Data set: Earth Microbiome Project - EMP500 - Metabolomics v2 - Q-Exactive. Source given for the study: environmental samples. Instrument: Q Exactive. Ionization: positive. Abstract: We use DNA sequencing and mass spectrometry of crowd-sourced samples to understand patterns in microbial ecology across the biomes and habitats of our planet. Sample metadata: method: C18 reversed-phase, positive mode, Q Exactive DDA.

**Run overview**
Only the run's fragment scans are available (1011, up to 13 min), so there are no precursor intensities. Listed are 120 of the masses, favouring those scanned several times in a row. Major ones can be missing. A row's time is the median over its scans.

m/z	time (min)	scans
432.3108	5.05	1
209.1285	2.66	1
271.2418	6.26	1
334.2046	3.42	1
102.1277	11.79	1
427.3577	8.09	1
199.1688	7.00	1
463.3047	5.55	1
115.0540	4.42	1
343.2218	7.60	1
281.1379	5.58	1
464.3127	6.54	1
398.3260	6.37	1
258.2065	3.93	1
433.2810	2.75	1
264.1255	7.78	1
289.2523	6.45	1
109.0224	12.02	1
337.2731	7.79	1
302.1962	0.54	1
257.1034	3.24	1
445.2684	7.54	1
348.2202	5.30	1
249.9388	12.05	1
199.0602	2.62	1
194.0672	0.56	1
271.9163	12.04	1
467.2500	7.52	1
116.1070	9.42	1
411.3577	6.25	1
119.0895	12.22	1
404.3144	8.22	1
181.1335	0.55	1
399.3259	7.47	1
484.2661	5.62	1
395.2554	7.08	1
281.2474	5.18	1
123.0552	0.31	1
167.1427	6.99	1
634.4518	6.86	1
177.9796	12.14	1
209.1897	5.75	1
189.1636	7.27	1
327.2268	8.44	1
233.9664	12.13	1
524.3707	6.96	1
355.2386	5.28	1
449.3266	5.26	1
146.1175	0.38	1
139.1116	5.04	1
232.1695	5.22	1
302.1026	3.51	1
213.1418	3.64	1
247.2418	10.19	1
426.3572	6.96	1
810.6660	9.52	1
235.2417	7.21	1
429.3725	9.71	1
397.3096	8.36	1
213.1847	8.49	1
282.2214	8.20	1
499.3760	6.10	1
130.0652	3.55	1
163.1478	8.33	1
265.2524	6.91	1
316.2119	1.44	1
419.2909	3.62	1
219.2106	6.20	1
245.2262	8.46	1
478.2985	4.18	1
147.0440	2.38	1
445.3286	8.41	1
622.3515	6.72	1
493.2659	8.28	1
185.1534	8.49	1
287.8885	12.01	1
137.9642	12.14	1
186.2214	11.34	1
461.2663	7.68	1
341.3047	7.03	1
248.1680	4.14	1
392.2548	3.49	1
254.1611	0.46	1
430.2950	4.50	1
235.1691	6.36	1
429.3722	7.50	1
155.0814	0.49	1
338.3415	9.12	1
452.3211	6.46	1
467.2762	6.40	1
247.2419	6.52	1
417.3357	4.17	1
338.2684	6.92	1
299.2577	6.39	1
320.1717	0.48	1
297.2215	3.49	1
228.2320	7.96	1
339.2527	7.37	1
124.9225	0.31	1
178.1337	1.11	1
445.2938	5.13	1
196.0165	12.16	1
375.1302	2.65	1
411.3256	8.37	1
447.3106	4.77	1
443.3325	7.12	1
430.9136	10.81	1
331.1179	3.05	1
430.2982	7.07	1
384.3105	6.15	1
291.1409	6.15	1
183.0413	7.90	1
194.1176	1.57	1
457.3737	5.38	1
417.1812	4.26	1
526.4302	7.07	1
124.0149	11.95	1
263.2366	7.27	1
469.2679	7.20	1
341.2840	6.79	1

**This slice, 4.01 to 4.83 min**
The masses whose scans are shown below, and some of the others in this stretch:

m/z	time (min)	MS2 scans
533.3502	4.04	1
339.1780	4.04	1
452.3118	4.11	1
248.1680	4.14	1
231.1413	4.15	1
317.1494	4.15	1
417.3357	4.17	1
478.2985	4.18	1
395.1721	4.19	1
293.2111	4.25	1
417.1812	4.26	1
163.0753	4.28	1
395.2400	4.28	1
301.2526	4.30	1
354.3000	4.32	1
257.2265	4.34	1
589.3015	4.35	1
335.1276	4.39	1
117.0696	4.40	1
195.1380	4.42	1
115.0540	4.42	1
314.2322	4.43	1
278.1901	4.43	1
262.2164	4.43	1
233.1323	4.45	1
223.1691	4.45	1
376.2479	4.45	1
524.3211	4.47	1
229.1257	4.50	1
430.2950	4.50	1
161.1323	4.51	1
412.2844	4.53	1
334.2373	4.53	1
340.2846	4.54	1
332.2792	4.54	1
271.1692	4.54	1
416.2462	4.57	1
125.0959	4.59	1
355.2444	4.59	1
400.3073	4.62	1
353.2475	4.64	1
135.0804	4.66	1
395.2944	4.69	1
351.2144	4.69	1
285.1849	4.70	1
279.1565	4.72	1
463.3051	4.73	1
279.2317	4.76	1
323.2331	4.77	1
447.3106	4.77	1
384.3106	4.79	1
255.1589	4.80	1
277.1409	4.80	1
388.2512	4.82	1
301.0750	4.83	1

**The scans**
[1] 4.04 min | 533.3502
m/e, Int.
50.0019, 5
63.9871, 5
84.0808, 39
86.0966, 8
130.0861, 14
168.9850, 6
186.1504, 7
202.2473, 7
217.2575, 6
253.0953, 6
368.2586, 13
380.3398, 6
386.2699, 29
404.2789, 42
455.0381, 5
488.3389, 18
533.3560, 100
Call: By mass alone: 130.0861 C6H12NO2+, 86.0966 C5H12N+, 84.0808 C5H10N+. Possible markers: 86.0966 (leucine or isoleucine immonium), 84.0808 (lysine or pipecolate immonium). No formula scored well. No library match.

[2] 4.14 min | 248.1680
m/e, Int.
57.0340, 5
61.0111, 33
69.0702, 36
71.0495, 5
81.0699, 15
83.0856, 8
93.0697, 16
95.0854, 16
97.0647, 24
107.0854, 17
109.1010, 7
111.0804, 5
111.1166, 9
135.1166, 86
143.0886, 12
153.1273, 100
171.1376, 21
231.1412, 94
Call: Ion formula C12H26NO2S+; adduct and structure open.
Peak assignments: 231.1412 C12H23O2S+ (loss of NH3); 171.1376 C10H19O2+ (loss of C2H7NS); 153.1273 C10H17O+; 143.0886 C8H15S+; 135.1166 C10H15+; 111.1166 C8H15+; 111.0804 C7H11O+; 109.1010 C8H13+; 107.0854 C8H11+; 97.0647 C6H9O+; 95.0854 C7H11+; 93.0697 C7H9+; 83.0856 C6H11+; 81.0699 C6H9+; 71.0495 C4H7O+; 69.0702 C5H9+; 61.0111 C2H5S+; 57.0340 C3H5O+

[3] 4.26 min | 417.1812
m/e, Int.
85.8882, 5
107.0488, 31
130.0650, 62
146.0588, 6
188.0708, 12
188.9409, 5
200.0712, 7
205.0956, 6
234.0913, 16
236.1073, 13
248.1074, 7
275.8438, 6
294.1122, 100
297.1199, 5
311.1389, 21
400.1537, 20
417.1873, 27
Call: Likely formula C25H24N2O4 ([M+H]+, ion C25H25N2O4+).
Peak assignments: 400.1537 C25H22NO4+ (loss of NH3); 311.1389 C18H19N2O3+; 294.1122 C18H16NO3+; 248.1074 C17H14NO+; 236.1073 C16H14NO+; 234.0913 C16H12NO+; 200.0712 C12H10NO2+; 188.0708 C11H10NO2+; 130.0650 C9H8N+; 107.0488 C7H7O+

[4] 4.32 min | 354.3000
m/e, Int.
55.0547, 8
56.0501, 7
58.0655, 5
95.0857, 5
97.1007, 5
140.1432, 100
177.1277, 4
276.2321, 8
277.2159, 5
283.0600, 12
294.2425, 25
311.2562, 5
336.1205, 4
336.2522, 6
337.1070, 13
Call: Best ion formula, uncertain: C21H40NO3+. Likely class: Fatty Acyls.
Peak assignments: 294.2425 C18H32NO2+ (loss of C3H8O); 277.2159 C18H29O2+; 276.2321 C18H30NO+; 177.1277 C12H17O+; 140.1432 C9H18N+; 97.1007 C7H13+; 95.0857 C7H11+; 58.0655 C3H8N+; 56.0501 C3H6N+; 55.0547 C4H7+

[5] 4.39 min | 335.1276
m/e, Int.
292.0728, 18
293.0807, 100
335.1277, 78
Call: Ion formula C21H19O4+; adduct and structure open.
Peak assignments: 335.1277 C21H19O4+ (precursor); 293.0807 C18H13O4+ (loss of C3H6); 292.0728 C18H12O4+•

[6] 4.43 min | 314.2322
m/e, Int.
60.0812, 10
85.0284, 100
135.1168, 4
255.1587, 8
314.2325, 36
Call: C17H32NO4, seen as [M]+: CAR 10:1. (acylcarnitine).
Peak assignments: 314.2325 C17H32NO4+ (precursor); 255.1587 C14H23O4+ (loss of C3H9N); 135.1168 C10H15+; 85.0284 C4H5O2+; 60.0812 C3H10N+

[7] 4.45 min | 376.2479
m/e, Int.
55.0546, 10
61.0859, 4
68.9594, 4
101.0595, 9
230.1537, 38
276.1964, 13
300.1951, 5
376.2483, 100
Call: Ion formula C22H34NO4+; adduct and structure open.
Peak assignments: 376.2483 C22H34NO4+ (precursor); 300.1951 C19H26NO2+ (loss of C3H8O2); 276.1964 C17H26NO2+; 230.1537 C15H20NO+; 101.0595 C5H9O2+; 55.0546 C4H7+

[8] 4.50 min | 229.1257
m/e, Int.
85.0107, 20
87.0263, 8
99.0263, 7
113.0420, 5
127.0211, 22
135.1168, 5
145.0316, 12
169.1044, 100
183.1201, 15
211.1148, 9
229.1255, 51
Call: Best ion formula, uncertain: C12H21O2S+.
Peak assignments: 229.1255 C12H21O2S+ (precursor); 211.1148 C12H19OS+ (loss of H2O); 183.1201 C11H19S+ (loss of CH2O2); 169.1044 C10H17S+ (loss of C2H4O2); 145.0316 C6H9O2S+ (loss of C6H12); 135.1168 C10H15+ (loss of C2H6O2S); 127.0211 C6H7OS+; 113.0420 C6H9S+; 99.0263 C5H7S+; 87.0263 C4H7S+; 85.0107 C4H5S+

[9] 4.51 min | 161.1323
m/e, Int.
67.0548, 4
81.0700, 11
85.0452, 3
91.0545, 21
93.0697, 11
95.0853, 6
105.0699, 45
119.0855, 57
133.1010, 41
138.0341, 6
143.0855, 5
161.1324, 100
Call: Ion formula C12H17+; adduct and structure open.
Peak assignments: 161.1324 C12H17+ (precursor); 133.1010 C10H13+ (loss of C2H4); 119.0855 C9H11+ (loss of C3H6); 105.0699 C8H9+ (loss of C4H8); 95.0853 C7H11+ (loss of C5H6); 93.0697 C7H9+ (loss of C5H8); 91.0545 C7H7+ (loss of C5H10); 81.0700 C6H9+ (loss of C6H8); 67.0548 C5H7+ (loss of C7H10)

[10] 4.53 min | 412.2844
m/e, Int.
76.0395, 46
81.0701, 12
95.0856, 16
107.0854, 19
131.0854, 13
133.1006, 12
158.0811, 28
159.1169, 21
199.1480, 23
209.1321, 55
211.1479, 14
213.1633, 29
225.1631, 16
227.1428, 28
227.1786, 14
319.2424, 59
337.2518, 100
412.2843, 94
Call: Ion formula C26H38NO3+; adduct and structure open. Likely class: Steroids and steroid derivatives.
Peak assignments: 412.2843 C26H38NO3+ (precursor); 337.2518 C24H33O+ (loss of C2H5NO2); 319.2424 C24H31+ (loss of C2H7NO3); 227.1786 C17H23+; 227.1428 C16H19O+; 225.1631 C17H21+; 213.1633 C16H21+; 211.1479 C16H19+; 209.1321 C16H17+; 199.1480 C15H19+; 159.1169 C12H15+; 158.0811 C7H12NO3+; 133.1006 C10H13+; 131.0854 C10H11+; 107.0854 C8H11+; 95.0856 C7H11+; 81.0701 C6H9+; 76.0395 C2H6NO2+

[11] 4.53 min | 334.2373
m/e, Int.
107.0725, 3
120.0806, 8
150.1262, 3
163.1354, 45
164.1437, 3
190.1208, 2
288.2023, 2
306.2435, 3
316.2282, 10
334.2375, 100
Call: Ion formula C20H32NO3+; adduct and structure open.
Possible structures for C20H31NO3 [M+H]+ (probability): CCCCCc1ccc(CC(=O)CCCCCCCC(=O)O)cn1 (in silico) 17%; not listed 83%
Peak assignments: 334.2375 C20H32NO3+ (precursor); 306.2435 C19H32NO2+ (loss of CO); 164.1437 C11H18N+; 163.1354 C11H17N+•; 120.0806 C8H10N+

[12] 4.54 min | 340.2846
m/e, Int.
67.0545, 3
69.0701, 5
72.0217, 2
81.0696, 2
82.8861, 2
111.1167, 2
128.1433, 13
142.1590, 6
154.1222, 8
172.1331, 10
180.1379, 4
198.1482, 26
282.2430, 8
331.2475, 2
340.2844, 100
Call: Ion formula C20H38NO3+; adduct and structure open.
Peak assignments: 340.2844 C20H38NO3+ (precursor); 282.2430 C17H32NO2+ (loss of C3H6O); 198.1482 C11H20NO2+; 180.1379 C11H18NO+; 172.1331 C9H18NO2+; 154.1222 C9H16NO+; 142.1590 C9H20N+; 128.1433 C8H18N+; 111.1167 C8H15+; 81.0696 C6H9+; 69.0701 C5H9+; 67.0545 C5H7+

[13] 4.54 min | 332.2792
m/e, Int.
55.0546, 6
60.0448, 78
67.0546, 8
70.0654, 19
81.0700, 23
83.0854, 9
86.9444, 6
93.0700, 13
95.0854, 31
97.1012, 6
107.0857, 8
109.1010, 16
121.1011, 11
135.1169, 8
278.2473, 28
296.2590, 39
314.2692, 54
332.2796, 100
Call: Likely formula C18H37NO4 ([M+H]+, ion C18H38NO4+).
Possible structures for C18H37NO4 [M+H]+ (probability): OCC(O)CCCCCCCCCCC1CCC(O)C(CO)N1 14%; not listed 86%
Peak assignments: 332.2796 C18H38NO4+ (precursor); 314.2692 C18H36NO3+ (loss of H2O); 296.2590 C18H34NO2+ (loss of 2 H2O); 278.2473 C18H32NO+ (loss of 3 H2O); 135.1169 C10H15+; 121.1011 C9H13+; 109.1010 C8H13+; 107.0857 C8H11+; 97.1012 C7H13+; 95.0854 C7H11+; 93.0700 C7H9+; 83.0854 C6H11+; 81.0700 C6H9+; 70.0654 C4H8N+; 67.0546 C5H7+; 60.0448 C2H6NO+; 55.0546 C4H7+

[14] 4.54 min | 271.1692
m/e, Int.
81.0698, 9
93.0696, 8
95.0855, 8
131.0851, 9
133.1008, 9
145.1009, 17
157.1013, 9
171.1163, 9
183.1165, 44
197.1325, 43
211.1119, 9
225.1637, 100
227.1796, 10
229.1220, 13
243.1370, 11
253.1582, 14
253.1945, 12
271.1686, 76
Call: Ion formula C18H23O2+; adduct and structure open.
Peak assignments: 271.1686 C18H23O2+ (precursor); 253.1582 C18H21O+ (loss of H2O); 243.1370 C16H19O2+ (loss of C2H4); 229.1220 C15H17O2+ (loss of C3H6); 227.1796 C17H23+ (loss of CO2); 225.1637 C17H21+ (loss of CH2O2); 211.1119 C15H15O+ (loss of C3H8O); 197.1325 C15H17+ (loss of C3H6O2); 183.1165 C14H15+ (loss of C4H8O2); 171.1163 C13H15+; 157.1013 C12H13+; 145.1009 C11H13+; 133.1008 C10H13+; 131.0851 C10H11+; 95.0855 C7H11+; 93.0696 C7H9+; 81.0698 C6H9+

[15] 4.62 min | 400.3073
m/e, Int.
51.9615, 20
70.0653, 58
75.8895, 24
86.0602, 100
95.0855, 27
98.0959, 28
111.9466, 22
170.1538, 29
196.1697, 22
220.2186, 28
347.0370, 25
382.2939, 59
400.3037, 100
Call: By mass alone: 170.1538 C10H20NO+, 98.0959 C6H12N+, 95.0855 C7H11+, 86.0602 C4H8NO+, 70.0653 C4H8N+. Possible markers: 70.0653 (proline immonium). No formula scored well. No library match.

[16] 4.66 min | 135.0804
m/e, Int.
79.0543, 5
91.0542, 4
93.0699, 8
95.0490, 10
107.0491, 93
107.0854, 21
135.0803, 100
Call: Ion formula C9H11O+; adduct and structure open. Likely class: Phenol ethers.
Peak assignments: 135.0803 C9H11O+ (precursor); 107.0854 C8H11+ (loss of CO); 107.0491 C7H7O+ (loss of C2H4); 95.0490 C6H7O+ (loss of C3H4); 93.0699 C7H9+ (loss of C2H2O); 91.0542 C7H7+ (loss of C2H4O); 79.0543 C6H7+ (loss of C3H4O)

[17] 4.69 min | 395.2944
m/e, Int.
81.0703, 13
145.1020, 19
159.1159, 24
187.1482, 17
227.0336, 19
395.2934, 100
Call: Best ion formula, uncertain: C27H39O2+.
Possible structures for C27H38O2 [M+H]+ (probability): CC1(O)CCC2(C)C(CCC3C2CCC2(C)C(C(=O)c4ccccc4)CCC32)C1 23%; C#CCCC(C)C1CCC2C3=CC=C4CC(OC(C)=O)CCC4(C)C3CCC21C 9%; CC(CC#CC(C)(C)O)C1CCC2C3C=CC4=CC(O)=CCC4(C)C3CCC12C 6%; CC12CCC3C(CCC4CC(CC(O)c5ccccc5)CCC43C)C1CCC2=O 4%; not listed 58%
Peak assignments: 395.2934 C27H39O2+ (precursor); 187.1482 C14H19+; 159.1159 C12H15+; 145.1020 C11H13+; 81.0703 C6H9+

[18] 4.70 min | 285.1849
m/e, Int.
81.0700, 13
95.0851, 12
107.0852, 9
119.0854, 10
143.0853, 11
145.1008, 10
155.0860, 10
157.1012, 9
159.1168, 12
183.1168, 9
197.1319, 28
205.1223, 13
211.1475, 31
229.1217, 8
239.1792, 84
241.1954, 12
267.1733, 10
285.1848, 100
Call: Ion formula C19H25O2+; adduct and structure open.
Peak assignments: 285.1848 C19H25O2+ (precursor); 267.1733 C19H23O+ (loss of H2O); 241.1954 C18H25+ (loss of CO2); 239.1792 C18H23+ (loss of CH2O2); 229.1217 C15H17O2+ (loss of C4H8); 211.1475 C16H19+ (loss of C3H6O2); 205.1223 C13H17O2+ (loss of C6H8); 197.1319 C15H17+ (loss of C4H8O2); 183.1168 C14H15+; 159.1168 C12H15+; 157.1012 C12H13+; 155.0860 C12H11+; 145.1008 C11H13+; 143.0853 C11H11+; 119.0854 C9H11+; 107.0852 C8H11+; 95.0851 C7H11+; 81.0700 C6H9+

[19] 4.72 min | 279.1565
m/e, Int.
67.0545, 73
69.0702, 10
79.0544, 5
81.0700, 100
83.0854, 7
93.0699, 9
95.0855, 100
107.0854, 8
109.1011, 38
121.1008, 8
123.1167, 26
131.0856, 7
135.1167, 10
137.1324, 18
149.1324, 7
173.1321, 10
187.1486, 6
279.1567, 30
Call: Best ion formula, uncertain: C14H24NaO4+.
Peak assignments: 279.1567 C14H24NaO4+ (precursor); 187.1486 C14H19+; 173.1321 C13H17+; 149.1324 C11H17+; 137.1324 C10H17+; 135.1167 C10H15+; 131.0856 C10H11+; 123.1167 C9H15+; 121.1008 C9H13+; 109.1011 C8H13+; 107.0854 C8H11+; 95.0855 C7H11+; 93.0699 C7H9+; 83.0854 C6H11+; 81.0700 C6H9+; 79.0544 C6H7+; 69.0702 C5H9+; 67.0545 C5H7+

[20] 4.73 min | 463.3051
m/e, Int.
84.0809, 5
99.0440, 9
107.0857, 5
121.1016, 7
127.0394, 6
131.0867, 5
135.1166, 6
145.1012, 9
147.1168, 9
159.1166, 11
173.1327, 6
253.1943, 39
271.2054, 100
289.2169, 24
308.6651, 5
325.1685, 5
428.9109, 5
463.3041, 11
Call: Likely formula C27H42O6 ([M+H]+, ion C27H43O6+).
Peak assignments: 463.3041 C27H43O6+ (precursor); 289.2169 C19H29O2+; 271.2054 C19H27O+; 253.1943 C19H25+; 173.1327 C13H17+; 159.1166 C12H15+; 147.1168 C11H15+; 145.1012 C11H13+; 135.1166 C10H15+; 127.0394 C6H7O3+; 121.1016 C9H13+; 107.0857 C8H11+; 99.0440 C5H7O2+

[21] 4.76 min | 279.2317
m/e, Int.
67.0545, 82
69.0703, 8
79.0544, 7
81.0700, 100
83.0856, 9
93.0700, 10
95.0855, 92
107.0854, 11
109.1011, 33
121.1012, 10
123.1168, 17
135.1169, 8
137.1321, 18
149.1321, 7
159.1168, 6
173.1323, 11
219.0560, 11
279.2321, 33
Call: Ion formula C18H31O2+; adduct and structure open. Likely class: Fatty Acyls.
Peak assignments: 279.2321 C18H31O2+ (precursor); 149.1321 C11H17+; 137.1321 C10H17+; 135.1169 C10H15+; 123.1168 C9H15+; 121.1012 C9H13+; 109.1011 C8H13+; 107.0854 C8H11+; 95.0855 C7H11+; 93.0700 C7H9+; 83.0856 C6H11+; 81.0700 C6H9+; 79.0544 C6H7+; 69.0703 C5H9+; 67.0545 C5H7+

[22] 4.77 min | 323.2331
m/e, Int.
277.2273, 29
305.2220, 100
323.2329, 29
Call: Best ion formula, uncertain: C18H31N2O3+. This scan alone may not settle the call.
Peak assignments: 323.2329 C18H31N2O3+ (precursor); 305.2220 C18H29N2O2+ (loss of H2O); 277.2273 C17H29N2O+ (loss of CH2O2)

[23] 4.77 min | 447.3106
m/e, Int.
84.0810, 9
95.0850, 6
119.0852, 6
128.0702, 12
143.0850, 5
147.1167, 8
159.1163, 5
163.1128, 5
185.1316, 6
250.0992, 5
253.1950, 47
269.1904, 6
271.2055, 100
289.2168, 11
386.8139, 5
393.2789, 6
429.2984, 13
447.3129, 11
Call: Ion formula C27H43O5+; adduct and structure open.
Peak assignments: 447.3129 C27H43O5+ (precursor); 429.2984 C27H41O4+ (loss of H2O); 393.2789 C27H37O2+ (loss of 3 H2O); 289.2168 C19H29O2+; 271.2055 C19H27O+; 269.1904 C19H25O+; 253.1950 C19H25+; 185.1316 C14H17+; 159.1163 C12H15+; 147.1167 C11H15+; 143.0850 C11H11+; 119.0852 C9H11+; 95.0850 C7H11+

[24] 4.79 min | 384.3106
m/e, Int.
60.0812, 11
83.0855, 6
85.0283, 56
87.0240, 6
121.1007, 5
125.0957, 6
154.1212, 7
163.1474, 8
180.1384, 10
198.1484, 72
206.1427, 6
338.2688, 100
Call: Best ion formula, uncertain: C22H42NO4+.
Peak assignments: 338.2688 C20H36NO3+ (loss of C2H6O); 198.1484 C11H20NO2+; 180.1384 C11H18NO+; 163.1474 C12H19+; 125.0957 C8H13O+; 121.1007 C9H13+; 85.0283 C4H5O2+; 83.0855 C6H11+; 60.0812 C3H10N+

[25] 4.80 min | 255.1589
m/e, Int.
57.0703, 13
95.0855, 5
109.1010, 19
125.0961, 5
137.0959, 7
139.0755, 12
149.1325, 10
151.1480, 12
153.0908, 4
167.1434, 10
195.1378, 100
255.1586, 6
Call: Ion formula C14H23O4+; adduct and structure open.
Peak assignments: 255.1586 C14H23O4+ (precursor); 195.1378 C12H19O2+ (loss of C2H4O2); 167.1434 C11H19O+ (loss of C3H4O3); 153.0908 C9H13O2+; 151.1480 C11H19+; 149.1325 C11H17+; 139.0755 C8H11O2+; 137.0959 C9H13O+; 125.0961 C8H13O+; 109.1010 C8H13+; 95.0855 C7H11+; 57.0703 C4H9+

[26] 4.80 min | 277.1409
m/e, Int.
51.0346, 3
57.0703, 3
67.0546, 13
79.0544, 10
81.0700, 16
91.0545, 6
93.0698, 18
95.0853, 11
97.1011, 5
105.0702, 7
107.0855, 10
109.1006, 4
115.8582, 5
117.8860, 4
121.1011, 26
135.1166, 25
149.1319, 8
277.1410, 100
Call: Likely formula C14H22O4 ([M+Na]+, ion C14H22NaO4+).
Peak assignments: 277.1410 C14H22NaO4+ (precursor); 149.1319 C11H17+; 135.1166 C10H15+; 121.1011 C9H13+; 109.1006 C8H13+; 107.0855 C8H11+; 105.0702 C8H9+; 97.1011 C7H13+; 95.0853 C7H11+; 93.0698 C7H9+; 91.0545 C7H7+; 81.0700 C6H9+; 79.0544 C6H7+; 67.0546 C5H7+; 57.0703 C4H9+

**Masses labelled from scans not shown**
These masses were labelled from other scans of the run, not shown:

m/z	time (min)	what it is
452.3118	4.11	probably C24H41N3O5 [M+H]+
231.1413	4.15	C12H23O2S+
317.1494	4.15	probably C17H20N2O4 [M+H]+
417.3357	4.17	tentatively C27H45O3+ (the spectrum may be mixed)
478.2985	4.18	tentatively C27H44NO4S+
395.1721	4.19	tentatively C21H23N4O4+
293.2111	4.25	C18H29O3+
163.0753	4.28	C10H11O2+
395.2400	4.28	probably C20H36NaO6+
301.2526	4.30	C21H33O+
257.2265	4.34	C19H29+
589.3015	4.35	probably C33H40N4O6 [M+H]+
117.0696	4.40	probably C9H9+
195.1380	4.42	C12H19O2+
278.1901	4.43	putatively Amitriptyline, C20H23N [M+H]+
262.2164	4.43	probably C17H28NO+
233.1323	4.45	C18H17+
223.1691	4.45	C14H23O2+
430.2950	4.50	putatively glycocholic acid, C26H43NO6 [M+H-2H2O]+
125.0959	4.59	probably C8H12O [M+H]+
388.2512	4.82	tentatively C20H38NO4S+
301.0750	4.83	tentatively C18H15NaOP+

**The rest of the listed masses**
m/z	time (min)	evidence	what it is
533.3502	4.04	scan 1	unlabelled
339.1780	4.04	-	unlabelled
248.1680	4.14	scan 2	C12H26NO2S+
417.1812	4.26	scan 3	probably C25H24N2O4 [M+H]+
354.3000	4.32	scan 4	tentatively C21H40NO3+
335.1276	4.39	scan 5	C21H19O4+
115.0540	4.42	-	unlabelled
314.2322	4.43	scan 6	putatively CAR 10:1, C17H32NO4 [M]+
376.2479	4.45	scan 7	C22H34NO4+
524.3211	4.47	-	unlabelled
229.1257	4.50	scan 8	tentatively C12H21O2S+
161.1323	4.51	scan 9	C12H17+
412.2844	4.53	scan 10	C26H38NO3+
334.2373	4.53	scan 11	C20H32NO3+
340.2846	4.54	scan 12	C20H38NO3+
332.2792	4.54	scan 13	probably C18H37NO4 [M+H]+
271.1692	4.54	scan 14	C18H23O2+
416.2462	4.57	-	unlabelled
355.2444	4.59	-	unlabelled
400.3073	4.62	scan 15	unlabelled
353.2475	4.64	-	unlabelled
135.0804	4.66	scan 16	C9H11O+
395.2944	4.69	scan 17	tentatively C27H39O2+
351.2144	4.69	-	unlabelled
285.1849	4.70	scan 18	C19H25O2+
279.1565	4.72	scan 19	tentatively C14H24NaO4+
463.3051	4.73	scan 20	probably C27H42O6 [M+H]+
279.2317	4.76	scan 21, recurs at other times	C18H31O2+ (perhaps background, or a peak's tail)
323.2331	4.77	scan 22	tentatively C18H31N2O3+
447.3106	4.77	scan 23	C27H43O5+
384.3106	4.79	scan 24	tentatively C22H42NO4+
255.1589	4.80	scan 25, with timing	probably [M+H]+ of the molecule that gives 277.1409 (C14H22O4)
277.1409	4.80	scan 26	probably C14H22O4 [M+Na]+

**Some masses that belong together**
- At 4.80 min, 2 masses probably come from one molecule, C14H22O4: 277.1409 [M+Na]+ and 255.1589 [M+H]+.